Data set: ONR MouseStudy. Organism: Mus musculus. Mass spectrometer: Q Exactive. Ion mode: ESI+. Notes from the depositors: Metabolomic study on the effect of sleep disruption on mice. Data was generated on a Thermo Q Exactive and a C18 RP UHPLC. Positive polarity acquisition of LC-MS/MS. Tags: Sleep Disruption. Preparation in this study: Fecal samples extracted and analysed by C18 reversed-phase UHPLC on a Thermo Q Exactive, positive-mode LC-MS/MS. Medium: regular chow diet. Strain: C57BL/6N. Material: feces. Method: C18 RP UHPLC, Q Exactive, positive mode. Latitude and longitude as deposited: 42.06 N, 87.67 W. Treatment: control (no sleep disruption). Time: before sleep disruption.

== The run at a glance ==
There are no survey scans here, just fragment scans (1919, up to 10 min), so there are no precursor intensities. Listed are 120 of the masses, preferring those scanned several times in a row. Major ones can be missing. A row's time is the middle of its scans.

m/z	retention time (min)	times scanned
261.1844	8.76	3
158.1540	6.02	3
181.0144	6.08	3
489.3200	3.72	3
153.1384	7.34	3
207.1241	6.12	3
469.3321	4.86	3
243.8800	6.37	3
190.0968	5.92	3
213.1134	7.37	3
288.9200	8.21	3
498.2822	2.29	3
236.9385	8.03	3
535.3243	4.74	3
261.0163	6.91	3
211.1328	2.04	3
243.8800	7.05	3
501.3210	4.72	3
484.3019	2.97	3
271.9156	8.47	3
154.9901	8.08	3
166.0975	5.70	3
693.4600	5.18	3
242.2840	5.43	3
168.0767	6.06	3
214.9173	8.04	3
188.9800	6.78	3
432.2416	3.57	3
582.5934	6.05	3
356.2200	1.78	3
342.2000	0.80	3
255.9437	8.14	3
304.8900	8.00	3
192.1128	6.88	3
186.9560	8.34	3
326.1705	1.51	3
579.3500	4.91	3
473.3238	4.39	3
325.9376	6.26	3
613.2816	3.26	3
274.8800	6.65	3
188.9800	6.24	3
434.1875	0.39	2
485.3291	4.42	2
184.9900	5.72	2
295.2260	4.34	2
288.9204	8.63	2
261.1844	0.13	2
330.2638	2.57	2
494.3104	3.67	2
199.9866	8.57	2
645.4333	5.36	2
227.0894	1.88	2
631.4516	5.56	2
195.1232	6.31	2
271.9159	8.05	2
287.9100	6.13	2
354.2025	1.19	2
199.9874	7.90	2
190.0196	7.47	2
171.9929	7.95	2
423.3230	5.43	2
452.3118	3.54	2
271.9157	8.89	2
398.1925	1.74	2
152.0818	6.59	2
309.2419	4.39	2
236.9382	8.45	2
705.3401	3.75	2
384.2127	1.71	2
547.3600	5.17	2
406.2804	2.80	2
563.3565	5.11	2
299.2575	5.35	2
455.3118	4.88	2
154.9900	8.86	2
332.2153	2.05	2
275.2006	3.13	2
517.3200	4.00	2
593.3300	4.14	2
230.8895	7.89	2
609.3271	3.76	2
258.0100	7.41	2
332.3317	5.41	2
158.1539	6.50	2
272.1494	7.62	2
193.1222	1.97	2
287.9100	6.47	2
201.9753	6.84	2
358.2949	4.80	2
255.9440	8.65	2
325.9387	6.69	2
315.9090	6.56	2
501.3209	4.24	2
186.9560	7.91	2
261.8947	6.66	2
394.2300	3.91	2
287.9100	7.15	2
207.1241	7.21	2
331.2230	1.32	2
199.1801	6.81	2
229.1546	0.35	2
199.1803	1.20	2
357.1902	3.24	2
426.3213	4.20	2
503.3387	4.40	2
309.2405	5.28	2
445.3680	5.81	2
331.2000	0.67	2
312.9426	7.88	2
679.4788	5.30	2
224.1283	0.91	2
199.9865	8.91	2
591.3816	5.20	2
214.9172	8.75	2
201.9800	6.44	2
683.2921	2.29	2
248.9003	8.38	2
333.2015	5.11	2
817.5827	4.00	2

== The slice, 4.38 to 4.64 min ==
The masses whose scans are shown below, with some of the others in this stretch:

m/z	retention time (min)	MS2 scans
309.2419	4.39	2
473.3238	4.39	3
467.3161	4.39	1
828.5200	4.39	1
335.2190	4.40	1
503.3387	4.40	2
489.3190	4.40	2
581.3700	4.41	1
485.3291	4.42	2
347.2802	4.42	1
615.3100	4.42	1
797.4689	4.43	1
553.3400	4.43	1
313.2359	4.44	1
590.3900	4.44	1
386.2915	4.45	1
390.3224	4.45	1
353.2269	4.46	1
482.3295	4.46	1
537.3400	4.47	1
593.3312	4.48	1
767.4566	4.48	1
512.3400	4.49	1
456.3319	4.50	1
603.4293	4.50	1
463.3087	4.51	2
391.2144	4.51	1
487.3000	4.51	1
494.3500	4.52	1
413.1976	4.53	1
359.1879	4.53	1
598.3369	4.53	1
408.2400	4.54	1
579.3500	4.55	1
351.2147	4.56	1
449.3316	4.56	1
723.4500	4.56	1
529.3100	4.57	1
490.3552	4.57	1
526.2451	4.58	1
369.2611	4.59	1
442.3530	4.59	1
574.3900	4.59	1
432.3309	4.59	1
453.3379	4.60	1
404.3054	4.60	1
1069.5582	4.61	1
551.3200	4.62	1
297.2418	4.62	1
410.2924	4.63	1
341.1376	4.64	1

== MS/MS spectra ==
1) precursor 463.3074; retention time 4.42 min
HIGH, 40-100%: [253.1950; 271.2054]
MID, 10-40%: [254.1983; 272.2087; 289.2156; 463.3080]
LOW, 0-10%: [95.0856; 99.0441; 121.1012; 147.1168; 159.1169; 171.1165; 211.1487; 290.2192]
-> Ion C27H43O6+, likely [M+H]+ of C27H42O6; structure open.

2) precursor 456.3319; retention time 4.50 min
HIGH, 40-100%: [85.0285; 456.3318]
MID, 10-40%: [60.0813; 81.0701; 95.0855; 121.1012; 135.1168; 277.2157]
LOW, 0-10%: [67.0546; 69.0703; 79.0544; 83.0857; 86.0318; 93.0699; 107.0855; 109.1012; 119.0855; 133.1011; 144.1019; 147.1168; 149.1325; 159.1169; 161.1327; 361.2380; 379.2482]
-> CAR 18:2;O2, C25H45NO6, [M+H]+; acylcarnitine by its class-specific fragments.

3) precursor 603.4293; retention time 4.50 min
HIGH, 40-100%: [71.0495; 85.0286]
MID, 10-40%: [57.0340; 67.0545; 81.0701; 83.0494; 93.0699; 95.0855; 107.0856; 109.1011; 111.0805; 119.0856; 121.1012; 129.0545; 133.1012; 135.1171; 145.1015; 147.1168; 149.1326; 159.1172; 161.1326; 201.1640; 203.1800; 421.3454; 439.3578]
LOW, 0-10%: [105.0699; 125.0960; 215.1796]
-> The ion is C36H59O7+. Likely class: Prenol lipids.

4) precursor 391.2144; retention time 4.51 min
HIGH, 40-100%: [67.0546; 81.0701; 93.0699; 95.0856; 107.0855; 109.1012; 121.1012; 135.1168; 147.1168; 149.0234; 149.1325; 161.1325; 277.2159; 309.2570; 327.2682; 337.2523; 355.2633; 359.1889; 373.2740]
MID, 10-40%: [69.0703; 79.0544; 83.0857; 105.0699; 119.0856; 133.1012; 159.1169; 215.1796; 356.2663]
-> Tentative composition C19H35O6S+. This ion alone may not settle the call.

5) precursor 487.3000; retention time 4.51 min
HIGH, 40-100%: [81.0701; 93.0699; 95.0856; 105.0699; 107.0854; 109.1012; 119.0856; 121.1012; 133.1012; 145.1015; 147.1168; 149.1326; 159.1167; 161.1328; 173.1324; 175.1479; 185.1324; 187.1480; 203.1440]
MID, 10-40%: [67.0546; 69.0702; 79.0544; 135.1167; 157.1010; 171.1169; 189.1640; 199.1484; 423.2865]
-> Tentative composition C27H44NaO6+. This ion alone may not settle the call.

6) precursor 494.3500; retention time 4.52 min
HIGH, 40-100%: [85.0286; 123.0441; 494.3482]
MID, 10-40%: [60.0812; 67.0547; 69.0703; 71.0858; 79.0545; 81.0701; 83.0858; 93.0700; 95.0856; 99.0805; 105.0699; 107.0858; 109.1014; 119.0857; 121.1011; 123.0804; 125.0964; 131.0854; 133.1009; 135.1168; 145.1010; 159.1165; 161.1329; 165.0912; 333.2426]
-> CAR 21:4;O2, C28H47NO6, [M+H]+; acylcarnitine by its class-specific fragments.

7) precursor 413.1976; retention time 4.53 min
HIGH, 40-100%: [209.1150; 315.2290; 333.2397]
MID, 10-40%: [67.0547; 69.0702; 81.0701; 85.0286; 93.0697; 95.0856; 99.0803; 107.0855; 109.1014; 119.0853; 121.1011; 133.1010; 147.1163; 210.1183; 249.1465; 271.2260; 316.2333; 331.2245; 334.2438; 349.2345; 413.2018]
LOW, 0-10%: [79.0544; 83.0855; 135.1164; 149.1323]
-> Ion C19H34NaO6S+, likely [M+Na]+ of C19H34O6S; structure open.

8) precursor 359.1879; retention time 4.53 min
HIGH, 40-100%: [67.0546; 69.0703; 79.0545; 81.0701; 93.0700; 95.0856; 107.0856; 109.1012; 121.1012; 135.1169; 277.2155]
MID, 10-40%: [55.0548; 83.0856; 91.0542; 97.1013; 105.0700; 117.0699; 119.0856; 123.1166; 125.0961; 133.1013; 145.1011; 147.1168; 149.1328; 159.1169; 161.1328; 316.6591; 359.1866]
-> Tentative formulas, best first: C18H31O5S+, score 0.20. Fragments with one fitting formula: 109.1012 C8H13+, 95.0856 C7H11+, 93.0700 C7H9+, 81.0701 C6H9+, 67.0546 C5H7+.

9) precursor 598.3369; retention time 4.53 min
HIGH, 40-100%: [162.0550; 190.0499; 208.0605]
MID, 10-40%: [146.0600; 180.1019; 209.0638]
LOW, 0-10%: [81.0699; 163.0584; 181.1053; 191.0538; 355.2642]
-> Tentative formulas, best first: C31H52NO8S+, score 0.10.

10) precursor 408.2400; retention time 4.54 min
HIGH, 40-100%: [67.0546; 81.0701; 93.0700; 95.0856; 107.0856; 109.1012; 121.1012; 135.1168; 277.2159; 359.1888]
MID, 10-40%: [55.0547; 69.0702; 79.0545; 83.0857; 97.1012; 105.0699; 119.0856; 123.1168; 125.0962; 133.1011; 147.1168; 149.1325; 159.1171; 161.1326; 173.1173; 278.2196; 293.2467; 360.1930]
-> Elutes with scan 7, and the two masses fit one molecule, C19H34O6S, as [M+Na]+ there and [M+NH4]+ here. That would make the ion C19H38NO6S+.

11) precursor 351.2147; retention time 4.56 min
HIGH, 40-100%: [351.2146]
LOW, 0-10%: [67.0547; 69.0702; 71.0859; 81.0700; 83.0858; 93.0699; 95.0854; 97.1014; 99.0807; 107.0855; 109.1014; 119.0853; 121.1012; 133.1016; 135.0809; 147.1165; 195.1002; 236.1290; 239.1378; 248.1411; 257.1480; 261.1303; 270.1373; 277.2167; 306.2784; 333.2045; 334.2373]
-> Ion C18H32NaO5+, likely [M+Na]+ of C18H32O5; structure open. This ion alone may not settle the call.

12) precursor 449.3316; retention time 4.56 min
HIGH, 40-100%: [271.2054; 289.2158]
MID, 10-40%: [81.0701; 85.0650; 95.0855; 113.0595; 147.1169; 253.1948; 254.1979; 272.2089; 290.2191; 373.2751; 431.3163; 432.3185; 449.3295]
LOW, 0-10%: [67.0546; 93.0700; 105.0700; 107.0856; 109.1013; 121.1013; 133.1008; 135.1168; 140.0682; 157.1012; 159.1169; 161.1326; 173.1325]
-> Fragments with one fitting formula: 147.1169 C11H15+, 107.0856 C8H11+, 95.0855 C7H11+, 81.0701 C6H9+, 67.0546 C5H7+.

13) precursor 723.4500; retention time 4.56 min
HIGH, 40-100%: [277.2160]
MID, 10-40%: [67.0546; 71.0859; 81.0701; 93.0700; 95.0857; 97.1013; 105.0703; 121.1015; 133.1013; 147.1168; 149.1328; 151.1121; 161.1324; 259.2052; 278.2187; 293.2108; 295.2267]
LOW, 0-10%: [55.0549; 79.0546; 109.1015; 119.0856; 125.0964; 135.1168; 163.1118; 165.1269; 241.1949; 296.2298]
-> Tentative formulas, best first: C36H67O14+, score 0.26. Fragments with one fitting formula: 149.1328 C11H17+, 95.0857 C7H11+, 93.0700 C7H9+, 81.0701 C6H9+, 67.0546 C5H7+.

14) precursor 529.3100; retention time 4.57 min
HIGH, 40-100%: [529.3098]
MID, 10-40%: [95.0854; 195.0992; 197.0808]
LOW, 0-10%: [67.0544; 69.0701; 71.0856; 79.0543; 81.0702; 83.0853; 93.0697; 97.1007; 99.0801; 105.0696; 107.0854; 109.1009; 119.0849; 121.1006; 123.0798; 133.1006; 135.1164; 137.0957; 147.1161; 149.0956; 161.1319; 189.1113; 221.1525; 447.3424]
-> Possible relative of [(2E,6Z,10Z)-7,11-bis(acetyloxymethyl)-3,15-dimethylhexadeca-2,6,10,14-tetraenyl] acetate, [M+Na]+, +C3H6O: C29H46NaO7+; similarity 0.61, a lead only. Tentative formulas, best first: C29H46NaO7+, score 0.10. Fragments with one fitting formula: 107.0854 C8H11+, 95.0854 C7H11+, 81.0702 C6H9+, 71.0856 C5H11+, 67.0544 C5H7+.

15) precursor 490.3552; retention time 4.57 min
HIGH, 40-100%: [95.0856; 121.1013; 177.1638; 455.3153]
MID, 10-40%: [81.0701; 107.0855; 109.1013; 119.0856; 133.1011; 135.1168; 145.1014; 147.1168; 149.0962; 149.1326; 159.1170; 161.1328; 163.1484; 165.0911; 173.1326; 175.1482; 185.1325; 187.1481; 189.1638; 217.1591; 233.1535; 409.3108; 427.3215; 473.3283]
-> Ion C29H48NO5+, likely [M+NH4]+ of C29H44O5; structure open.

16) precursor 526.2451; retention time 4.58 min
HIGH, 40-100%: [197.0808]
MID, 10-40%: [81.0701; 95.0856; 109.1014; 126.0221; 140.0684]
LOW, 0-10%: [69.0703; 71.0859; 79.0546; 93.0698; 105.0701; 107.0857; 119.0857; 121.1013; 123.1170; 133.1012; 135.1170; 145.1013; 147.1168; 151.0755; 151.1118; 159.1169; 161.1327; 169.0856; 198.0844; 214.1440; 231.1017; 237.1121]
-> Tentative composition C26H40NO8S+. A better scan would help confirm this.
Structure candidates for C26H39NO8S [M+H]+, most likely first: COc1c(O)c(C)c(CC=C(C)CCC=C(C)CCC=C(C)C(=O)NCCS(=O)(=O)O)c(O)c1OC (in silico), p=0.10; not listed, p=0.90

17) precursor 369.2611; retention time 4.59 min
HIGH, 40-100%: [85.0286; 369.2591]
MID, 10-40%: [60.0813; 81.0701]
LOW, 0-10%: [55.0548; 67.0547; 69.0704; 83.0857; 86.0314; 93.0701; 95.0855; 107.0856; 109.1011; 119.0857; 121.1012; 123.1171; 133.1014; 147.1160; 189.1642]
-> Tentative composition C19H38NaO5+.

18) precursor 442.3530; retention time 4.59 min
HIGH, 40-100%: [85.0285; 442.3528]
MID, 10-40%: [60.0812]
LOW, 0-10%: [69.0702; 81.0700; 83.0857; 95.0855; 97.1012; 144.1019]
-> Fragments are those of a acylcarnitine. Mass fits CAR 18:1;O, C25H47NO5, as [M+H]+.

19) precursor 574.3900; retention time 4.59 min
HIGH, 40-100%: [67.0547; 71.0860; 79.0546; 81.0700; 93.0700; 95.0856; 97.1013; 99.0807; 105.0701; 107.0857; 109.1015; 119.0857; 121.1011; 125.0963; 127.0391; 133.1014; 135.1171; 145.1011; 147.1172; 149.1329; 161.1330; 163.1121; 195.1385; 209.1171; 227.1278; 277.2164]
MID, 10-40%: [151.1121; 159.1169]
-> Tentative formulas, best first: C37H52NO4+, score 0.28. Fragments with one fitting formula: 109.1015 C8H13+, 107.0857 C8H11+, 95.0856 C7H11+, 81.0700 C6H9+, 67.0547 C5H7+.

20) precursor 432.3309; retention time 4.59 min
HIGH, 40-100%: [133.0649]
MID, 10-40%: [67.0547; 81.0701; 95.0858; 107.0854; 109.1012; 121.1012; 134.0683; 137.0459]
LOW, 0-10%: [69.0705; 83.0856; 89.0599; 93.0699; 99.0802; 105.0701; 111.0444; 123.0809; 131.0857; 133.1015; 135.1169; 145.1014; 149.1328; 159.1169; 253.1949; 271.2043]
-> Tentative formulas, best first: C23H46NO6+, score 0.37. Fragments with one fitting formula: 109.1012 C8H13+, 107.0854 C8H11+, 95.0858 C7H11+, 81.0701 C6H9+, 67.0547 C5H7+.

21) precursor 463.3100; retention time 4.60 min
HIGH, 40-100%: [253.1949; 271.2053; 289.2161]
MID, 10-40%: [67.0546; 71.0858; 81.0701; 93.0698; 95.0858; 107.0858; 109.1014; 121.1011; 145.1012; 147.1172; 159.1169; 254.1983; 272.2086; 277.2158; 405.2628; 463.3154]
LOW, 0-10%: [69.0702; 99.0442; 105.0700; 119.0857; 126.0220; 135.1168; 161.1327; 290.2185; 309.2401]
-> Fragments with one fitting formula: 147.1172 C11H15+, 109.1014 C8H13+, 107.0858 C8H11+, 95.0858 C7H11+, 81.0701 C6H9+.

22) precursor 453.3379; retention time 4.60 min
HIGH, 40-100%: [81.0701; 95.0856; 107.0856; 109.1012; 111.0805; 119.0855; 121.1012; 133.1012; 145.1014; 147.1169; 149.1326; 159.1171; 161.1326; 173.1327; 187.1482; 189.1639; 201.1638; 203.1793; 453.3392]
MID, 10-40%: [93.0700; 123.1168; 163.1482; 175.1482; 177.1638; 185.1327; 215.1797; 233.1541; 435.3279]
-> The ion is C30H45O3+.

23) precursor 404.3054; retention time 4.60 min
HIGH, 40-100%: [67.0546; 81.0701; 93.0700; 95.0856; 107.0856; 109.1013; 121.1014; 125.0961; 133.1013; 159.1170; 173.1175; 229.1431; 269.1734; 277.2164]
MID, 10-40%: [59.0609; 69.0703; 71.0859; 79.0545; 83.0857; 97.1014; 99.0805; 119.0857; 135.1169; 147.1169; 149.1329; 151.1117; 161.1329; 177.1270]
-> Fragments with one fitting formula: 109.1013 C8H13+, 95.0856 C7H11+, 93.0700 C7H9+, 81.0701 C6H9+, 67.0546 C5H7+.

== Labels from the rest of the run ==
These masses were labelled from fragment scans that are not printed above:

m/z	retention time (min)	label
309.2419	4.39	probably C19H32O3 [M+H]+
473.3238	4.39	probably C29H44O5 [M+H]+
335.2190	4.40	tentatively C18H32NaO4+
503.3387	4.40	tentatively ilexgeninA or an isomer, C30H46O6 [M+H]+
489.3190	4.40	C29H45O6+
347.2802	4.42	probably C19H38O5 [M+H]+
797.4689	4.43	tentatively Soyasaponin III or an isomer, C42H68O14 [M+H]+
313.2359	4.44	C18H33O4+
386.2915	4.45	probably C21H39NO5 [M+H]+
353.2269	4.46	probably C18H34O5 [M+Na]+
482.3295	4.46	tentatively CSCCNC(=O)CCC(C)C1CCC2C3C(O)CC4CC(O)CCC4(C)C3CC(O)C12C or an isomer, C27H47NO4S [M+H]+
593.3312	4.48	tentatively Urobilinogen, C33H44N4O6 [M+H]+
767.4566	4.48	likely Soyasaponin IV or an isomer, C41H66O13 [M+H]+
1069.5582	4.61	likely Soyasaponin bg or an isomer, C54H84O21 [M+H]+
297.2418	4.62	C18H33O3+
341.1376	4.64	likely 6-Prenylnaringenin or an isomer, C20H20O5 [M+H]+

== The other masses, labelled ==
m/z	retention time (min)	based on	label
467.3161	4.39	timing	probably [M+H-2H2O]+ of the molecule that gives 503.3387 (tentatively ilexgeninA or an isomer)
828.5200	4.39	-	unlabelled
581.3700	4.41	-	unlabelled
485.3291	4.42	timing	probably [M+H-H2O]+ of the molecule that gives 503.3387 (tentatively ilexgeninA or an isomer)
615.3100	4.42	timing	probably [M+Na]+ of the molecule that gives 593.3312 (tentatively Urobilinogen)
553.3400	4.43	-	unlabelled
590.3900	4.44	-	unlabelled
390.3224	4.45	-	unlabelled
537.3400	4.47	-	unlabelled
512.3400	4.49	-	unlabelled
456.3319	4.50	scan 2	CAR 18:2;O2, C25H45NO6 [M+H]+
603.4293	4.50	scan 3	C36H59O7+
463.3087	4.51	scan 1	probably C27H42O6 [M+H]+
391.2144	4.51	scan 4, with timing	probably [M+H]+ of the molecule that gives 408.2400 (C19H34O6S)
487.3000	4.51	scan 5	tentatively C27H44NaO6+
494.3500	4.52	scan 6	CAR 21:4;O2, C28H47NO6 [M+H]+
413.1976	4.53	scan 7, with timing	probably [M+Na]+ of the molecule that gives 408.2400 (C19H34O6S)
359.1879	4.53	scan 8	unlabelled
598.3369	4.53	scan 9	unlabelled
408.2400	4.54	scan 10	probably C19H34O6S [M+NH4]+
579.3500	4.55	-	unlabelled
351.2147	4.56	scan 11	probably C18H32O5 [M+Na]+
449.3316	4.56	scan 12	unlabelled
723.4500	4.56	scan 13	unlabelled
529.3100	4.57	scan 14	unlabelled
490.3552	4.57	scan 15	probably C29H44O5 [M+NH4]+
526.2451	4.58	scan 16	tentatively C26H40NO8S+
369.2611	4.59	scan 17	tentatively C19H38NaO5+
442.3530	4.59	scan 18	CAR 18:1;O, C25H47NO5 [M+H]+
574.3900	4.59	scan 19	unlabelled
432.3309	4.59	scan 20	unlabelled
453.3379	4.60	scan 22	C30H45O3+
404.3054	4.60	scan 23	unlabelled
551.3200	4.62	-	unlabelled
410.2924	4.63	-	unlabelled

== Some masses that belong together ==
- At 4.40 min, 3 masses probably come from one molecule, tentatively ilexgeninA or an isomer (C30H46O6): 503.3387 [M+H]+, 485.3291 [M+H-H2O]+ and 467.3161 [M+H-2H2O]+.
- At 4.48 min, 2 masses probably come from one molecule, tentatively Urobilinogen (C33H44N4O6): 593.3312 [M+H]+ and 615.3100 [M+Na]+.
- At 4.54 min, 3 masses probably come from one molecule, C19H34O6S: 408.2400 [M+NH4]+, 391.2144 [M+H]+ and 413.1976 [M+Na]+.